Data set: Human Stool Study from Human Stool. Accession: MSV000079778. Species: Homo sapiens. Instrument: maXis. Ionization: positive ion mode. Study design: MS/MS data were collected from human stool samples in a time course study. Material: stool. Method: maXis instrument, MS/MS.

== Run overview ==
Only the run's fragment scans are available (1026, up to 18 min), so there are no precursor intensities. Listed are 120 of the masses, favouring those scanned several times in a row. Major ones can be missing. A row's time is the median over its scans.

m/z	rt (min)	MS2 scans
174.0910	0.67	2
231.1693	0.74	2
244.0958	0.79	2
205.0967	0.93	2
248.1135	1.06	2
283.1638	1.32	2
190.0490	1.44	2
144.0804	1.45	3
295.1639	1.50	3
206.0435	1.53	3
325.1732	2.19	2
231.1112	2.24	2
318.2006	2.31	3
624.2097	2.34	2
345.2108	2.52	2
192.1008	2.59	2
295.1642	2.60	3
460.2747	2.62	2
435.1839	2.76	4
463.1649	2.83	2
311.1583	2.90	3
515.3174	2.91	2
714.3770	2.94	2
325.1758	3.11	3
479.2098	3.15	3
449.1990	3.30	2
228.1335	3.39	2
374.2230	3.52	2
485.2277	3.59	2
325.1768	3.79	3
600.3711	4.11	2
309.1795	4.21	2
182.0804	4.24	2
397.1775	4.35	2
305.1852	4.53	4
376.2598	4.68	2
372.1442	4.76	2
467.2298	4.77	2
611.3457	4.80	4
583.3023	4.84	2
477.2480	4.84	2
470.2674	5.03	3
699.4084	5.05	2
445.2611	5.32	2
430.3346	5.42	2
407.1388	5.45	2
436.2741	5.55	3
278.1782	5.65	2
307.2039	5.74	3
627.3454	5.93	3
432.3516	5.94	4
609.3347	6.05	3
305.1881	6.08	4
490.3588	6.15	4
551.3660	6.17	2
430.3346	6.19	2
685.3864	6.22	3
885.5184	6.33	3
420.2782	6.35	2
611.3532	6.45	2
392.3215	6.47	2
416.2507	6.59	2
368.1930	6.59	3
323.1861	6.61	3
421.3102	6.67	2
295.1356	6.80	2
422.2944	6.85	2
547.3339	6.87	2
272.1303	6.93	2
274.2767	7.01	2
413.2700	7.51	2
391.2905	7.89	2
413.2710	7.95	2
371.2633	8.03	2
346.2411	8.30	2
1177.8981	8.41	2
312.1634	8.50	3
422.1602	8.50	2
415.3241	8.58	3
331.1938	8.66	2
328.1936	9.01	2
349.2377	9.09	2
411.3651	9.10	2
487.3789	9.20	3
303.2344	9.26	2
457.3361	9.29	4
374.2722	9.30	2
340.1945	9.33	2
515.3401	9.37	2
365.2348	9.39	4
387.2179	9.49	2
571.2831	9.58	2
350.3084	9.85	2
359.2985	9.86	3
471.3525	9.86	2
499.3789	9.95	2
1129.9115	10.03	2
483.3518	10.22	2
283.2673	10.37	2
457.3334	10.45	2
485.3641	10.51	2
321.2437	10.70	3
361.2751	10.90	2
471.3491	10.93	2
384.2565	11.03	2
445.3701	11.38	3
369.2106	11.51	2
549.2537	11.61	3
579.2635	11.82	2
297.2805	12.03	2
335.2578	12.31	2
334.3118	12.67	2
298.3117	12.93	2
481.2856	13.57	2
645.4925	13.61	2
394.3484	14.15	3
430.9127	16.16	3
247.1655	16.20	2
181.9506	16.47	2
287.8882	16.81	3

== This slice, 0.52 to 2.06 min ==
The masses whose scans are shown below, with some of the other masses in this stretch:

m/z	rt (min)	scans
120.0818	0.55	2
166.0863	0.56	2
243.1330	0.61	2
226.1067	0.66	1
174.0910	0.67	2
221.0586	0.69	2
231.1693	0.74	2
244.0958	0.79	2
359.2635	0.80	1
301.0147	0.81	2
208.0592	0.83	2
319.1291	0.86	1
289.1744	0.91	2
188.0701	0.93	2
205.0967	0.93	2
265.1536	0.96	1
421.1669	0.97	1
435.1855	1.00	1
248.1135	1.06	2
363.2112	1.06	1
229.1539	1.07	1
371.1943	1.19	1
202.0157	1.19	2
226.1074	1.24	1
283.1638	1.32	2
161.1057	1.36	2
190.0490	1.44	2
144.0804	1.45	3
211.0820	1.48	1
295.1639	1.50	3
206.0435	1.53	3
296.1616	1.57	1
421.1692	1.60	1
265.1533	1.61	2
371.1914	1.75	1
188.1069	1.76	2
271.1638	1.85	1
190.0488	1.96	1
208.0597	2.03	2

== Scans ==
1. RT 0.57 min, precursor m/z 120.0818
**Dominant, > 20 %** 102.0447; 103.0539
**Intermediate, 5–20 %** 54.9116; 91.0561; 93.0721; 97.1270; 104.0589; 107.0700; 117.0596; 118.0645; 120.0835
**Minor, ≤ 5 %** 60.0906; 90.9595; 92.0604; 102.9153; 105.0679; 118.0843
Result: Ion formula C8H10N+; adduct and structure open. This scan alone may not settle the call. (p = 0.90).
Peak assignments:
  103.0539 C8H7+ (loss of NH3)

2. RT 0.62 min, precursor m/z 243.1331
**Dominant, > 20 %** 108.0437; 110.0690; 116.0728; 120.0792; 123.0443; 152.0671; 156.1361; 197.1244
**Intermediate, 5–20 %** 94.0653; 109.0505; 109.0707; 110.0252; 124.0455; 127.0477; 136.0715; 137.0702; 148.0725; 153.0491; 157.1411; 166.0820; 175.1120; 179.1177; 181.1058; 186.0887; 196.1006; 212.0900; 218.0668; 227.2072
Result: Losses from the precursor: CH5N to 212.0900. By mass alone: 94.0653 C6H8N+.

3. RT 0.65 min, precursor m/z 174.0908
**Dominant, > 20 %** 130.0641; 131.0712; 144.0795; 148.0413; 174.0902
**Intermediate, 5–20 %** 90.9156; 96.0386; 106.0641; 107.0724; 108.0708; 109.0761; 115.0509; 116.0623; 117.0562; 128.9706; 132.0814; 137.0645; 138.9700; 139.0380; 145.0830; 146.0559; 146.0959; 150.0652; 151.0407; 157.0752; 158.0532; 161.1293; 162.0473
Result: Losses from the precursor: CO to 146.0959, CH2O to 144.0795. By mass alone: 132.0814 C9H10N+.

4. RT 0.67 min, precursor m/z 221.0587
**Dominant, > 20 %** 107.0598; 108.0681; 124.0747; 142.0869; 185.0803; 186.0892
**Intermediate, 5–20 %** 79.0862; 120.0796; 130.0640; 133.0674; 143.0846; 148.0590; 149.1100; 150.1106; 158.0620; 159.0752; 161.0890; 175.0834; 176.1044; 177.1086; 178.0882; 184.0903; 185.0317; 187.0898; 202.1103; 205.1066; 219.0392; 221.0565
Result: Ion formula probably C10H10ClN4+. This scan alone may not settle the call. Much of the strong signal is not assigned to this ion.

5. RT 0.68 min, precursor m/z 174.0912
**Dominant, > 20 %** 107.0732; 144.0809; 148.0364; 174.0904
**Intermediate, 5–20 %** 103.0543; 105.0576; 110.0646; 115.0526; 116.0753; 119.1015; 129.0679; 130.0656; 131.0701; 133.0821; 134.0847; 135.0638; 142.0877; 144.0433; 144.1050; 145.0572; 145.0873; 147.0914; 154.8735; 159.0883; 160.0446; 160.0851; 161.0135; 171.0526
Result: Losses from the precursor: CH2O to 144.0809. By mass alone: 144.0809 C10H10N+, 130.0656 C9H8N+, 103.0543 C8H7+. Often a marker: 130.0656 (indole methylene); isomers are possible.

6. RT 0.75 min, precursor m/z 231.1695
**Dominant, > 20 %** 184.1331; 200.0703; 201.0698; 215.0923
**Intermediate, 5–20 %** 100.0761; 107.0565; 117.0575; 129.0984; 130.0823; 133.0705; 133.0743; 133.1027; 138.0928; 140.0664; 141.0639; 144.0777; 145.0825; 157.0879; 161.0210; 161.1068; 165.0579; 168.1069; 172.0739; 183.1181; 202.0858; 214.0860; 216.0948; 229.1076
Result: Unknown.

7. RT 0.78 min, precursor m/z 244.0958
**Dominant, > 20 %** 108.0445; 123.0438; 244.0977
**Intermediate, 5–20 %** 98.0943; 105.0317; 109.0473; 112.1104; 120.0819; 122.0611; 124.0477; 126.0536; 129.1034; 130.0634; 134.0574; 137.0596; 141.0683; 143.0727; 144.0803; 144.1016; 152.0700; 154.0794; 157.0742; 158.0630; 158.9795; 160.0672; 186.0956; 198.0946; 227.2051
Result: Ion C12H15NNaO3+, likely [M+Na]+ of C12H15NO3; structure open. (p = 0.77).
Peak assignments:
  244.0977 C12H15NNaO3+ precursor
  152.0700 C6H11NNaO2+ (loss of C6H4O)
  144.0803 C8H11NNa+
  137.0596 C8H9O2+
  134.0574 C6H9NNaO+
  130.0634 C7H9NNa+
  126.0536 C4H9NNaO2+
  123.0438 C7H7O2+
  122.0611 C7H8NO+
  120.0819 C8H10N+
  108.0445 C6H6NO+
  105.0317 C5H6NaO+

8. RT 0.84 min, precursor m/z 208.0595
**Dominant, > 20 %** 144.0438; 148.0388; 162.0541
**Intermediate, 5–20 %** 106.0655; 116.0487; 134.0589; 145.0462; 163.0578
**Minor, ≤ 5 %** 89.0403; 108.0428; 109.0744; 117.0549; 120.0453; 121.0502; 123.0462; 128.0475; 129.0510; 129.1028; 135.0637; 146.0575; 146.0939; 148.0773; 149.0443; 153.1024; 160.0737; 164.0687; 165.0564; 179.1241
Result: Ranked ion formulas (unconfirmed): C8H11NNaO4+ 0.21. Losses from the precursor: CH2O2 to 162.0541, CH2O2 + H2O to 144.0438. By mass alone: 106.0655 C7H8N+.

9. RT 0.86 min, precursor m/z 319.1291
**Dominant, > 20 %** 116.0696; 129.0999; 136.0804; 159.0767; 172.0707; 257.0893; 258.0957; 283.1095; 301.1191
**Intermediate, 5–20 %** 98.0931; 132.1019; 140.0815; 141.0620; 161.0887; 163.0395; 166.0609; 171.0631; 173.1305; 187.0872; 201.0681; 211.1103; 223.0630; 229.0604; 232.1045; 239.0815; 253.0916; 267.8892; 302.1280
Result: Losses from the precursor: H2O to 301.1191. By mass alone: 159.0767 C6H11N2O3+.

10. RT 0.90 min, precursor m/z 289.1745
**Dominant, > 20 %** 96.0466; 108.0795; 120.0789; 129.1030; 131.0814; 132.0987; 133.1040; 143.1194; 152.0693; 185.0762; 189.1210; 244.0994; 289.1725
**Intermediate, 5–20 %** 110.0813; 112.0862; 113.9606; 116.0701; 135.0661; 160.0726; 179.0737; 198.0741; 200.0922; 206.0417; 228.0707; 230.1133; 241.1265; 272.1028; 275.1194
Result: By mass alone: 131.0814 C5H11N2O2+, 116.0701 C5H10NO2+.

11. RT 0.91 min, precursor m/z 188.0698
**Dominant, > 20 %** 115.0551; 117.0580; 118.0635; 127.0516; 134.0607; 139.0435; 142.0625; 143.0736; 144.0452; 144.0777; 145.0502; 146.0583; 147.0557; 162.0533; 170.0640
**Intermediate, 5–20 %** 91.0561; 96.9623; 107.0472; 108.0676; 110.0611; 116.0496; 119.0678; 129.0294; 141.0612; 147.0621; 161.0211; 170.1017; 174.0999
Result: Ion formula probably C9H11NNaO2+.

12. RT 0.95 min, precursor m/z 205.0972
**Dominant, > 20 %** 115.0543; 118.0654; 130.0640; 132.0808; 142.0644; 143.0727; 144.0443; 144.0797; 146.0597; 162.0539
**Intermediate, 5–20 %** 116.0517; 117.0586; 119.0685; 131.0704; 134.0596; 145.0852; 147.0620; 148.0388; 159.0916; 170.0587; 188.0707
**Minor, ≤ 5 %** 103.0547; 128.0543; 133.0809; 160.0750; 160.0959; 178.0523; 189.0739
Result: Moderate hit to Tryptophan, NC(Cc1c[nH]c2ccccc12)C(=O)O; C11H12N2O2 as [M+H]+. The formula is firmer than the structure. (Organoheterocyclic compounds / Indoles and derivatives).
Peak assignments:
  188.0707 C11H10NO2+ (loss of NH3)
  159.0916 C10H11N2+ (loss of CH2O2)
  146.0597 C9H8NO+ (loss of C2H5NO)
  143.0727 C10H9N+•
  132.0808 C9H10N+ (loss of C2H3NO2)
  118.0654 C8H8N+ (loss of C3H5NO2)
  117.0586 C8H7N+•
  115.0543 C9H7+ (loss of C2H6N2O2)

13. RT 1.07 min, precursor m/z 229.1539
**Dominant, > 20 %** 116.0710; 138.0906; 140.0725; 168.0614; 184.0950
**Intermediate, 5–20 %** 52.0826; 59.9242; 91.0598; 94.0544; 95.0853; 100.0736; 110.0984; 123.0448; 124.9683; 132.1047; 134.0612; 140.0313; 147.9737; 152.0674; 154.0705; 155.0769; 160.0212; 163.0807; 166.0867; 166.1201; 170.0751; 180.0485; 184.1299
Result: Losses from the precursor: C2H7N to 184.0950, C3H9NO2 to 138.0906. By mass alone: 116.0710 C5H10NO2+.

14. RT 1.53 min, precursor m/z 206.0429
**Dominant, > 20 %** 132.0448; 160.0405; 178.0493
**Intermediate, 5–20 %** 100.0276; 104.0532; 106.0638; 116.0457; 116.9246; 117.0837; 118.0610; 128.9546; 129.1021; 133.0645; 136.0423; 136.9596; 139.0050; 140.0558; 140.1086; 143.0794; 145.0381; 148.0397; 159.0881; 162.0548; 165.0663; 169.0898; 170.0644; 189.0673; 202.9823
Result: Losses from the precursor: HCl to 170.0644.

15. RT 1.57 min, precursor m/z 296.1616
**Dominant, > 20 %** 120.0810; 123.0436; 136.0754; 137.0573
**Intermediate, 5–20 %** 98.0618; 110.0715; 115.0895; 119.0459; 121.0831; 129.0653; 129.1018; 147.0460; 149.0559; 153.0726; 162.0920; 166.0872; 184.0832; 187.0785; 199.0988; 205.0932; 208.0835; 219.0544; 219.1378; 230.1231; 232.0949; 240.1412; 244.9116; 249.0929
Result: By mass alone: 120.0810 C8H10N+, 98.0618 C5H8NO+. Often a marker: 120.0810 (phenylalanine immonium); isomers are possible.

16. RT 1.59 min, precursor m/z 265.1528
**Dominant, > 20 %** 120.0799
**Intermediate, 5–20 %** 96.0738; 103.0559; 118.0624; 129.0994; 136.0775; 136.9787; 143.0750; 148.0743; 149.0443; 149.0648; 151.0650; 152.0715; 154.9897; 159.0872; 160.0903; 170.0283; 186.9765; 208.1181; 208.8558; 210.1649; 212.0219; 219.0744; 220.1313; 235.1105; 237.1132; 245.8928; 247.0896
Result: Losses from the precursor: CH3NO to 220.1313.

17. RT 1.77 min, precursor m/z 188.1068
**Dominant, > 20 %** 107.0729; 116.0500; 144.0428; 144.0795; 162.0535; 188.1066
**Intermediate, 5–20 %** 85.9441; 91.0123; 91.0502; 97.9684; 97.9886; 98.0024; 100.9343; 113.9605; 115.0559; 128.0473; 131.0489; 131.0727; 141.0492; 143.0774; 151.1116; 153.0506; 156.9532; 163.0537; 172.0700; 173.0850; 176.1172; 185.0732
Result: Ion formula probably C12H14NO+. This scan alone may not settle the call.

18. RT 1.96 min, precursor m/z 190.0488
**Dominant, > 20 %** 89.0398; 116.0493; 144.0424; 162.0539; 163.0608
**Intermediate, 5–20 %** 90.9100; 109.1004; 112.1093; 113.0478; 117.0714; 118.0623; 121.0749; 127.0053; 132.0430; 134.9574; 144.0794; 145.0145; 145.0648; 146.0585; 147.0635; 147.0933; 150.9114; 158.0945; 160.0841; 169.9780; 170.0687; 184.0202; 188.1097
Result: Ion C8H9NNaO3+, likely [M+Na]+ of C8H9NO3; structure open. (p = 0.90).
Candidates for C8H9NO3 [M+Na]+, with the chance of each:
  4-hydroxy-l-phenylglycine, NC(C(=O)O)c1ccc(O)cc1, p=0.10
  Methyl 3-amino-4-hydroxybenzoate, COC(=O)c1ccc(O)c(N)c1, p=0.08
  not listed, p=0.82
Peak assignments:
  162.0539 C7H9NNaO2+ (loss of CO)
  146.0585 C7H9NNaO+ (loss of CO2)
  144.0424 C7H7NNaO+ (loss of CH2O2)
  132.0430 C6H7NNaO+ (loss of C2H2O2)
  118.0623 C6H9NNa+ (loss of C2O3)
  116.0493 C8H6N+
  89.0398 C7H5+

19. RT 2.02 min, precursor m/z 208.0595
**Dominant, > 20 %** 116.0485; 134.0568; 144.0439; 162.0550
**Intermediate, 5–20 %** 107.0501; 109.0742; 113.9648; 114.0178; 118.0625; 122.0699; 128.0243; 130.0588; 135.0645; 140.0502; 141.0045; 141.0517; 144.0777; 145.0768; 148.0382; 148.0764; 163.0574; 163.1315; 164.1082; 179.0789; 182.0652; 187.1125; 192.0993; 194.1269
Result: Ion formula probably C8H11NNaO4+. This ion alone may not settle the call.

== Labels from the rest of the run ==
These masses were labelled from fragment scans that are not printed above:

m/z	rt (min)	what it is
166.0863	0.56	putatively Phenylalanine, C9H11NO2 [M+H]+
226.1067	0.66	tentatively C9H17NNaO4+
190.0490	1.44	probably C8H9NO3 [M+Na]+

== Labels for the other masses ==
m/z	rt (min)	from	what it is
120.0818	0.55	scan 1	probably C8H10N+
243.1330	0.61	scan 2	unlabelled
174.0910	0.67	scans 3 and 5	unlabelled
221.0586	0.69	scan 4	tentatively C10H10ClN4+ (the spectrum may be mixed)
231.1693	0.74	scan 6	unlabelled
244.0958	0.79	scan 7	probably C12H15NO3 [M+Na]+
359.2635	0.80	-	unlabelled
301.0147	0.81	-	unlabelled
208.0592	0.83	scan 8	unlabelled
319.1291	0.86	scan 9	unlabelled
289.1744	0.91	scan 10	unlabelled
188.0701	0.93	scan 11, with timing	tentatively C9H11NNaO2+, though it may just be [M+H-NH3]+ of the molecule that gives 205.0967 (tentatively Tryptophan or an isomer)
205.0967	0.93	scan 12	tentatively Tryptophan or an isomer, C11H12N2O2 [M+H]+
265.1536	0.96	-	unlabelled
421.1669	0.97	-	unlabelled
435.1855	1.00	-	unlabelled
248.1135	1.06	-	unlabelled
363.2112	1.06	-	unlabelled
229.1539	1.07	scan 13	unlabelled
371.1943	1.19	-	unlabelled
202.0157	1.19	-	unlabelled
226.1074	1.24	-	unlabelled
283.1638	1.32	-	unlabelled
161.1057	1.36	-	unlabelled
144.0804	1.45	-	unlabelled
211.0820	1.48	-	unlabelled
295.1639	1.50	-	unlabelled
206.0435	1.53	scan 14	unlabelled
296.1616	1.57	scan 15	unlabelled
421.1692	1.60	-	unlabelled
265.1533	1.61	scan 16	unlabelled
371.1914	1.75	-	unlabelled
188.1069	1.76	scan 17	tentatively C12H14NO+
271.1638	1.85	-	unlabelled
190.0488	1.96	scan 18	probably C8H9NO3 [M+Na]+
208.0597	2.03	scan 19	tentatively C8H11NNaO4+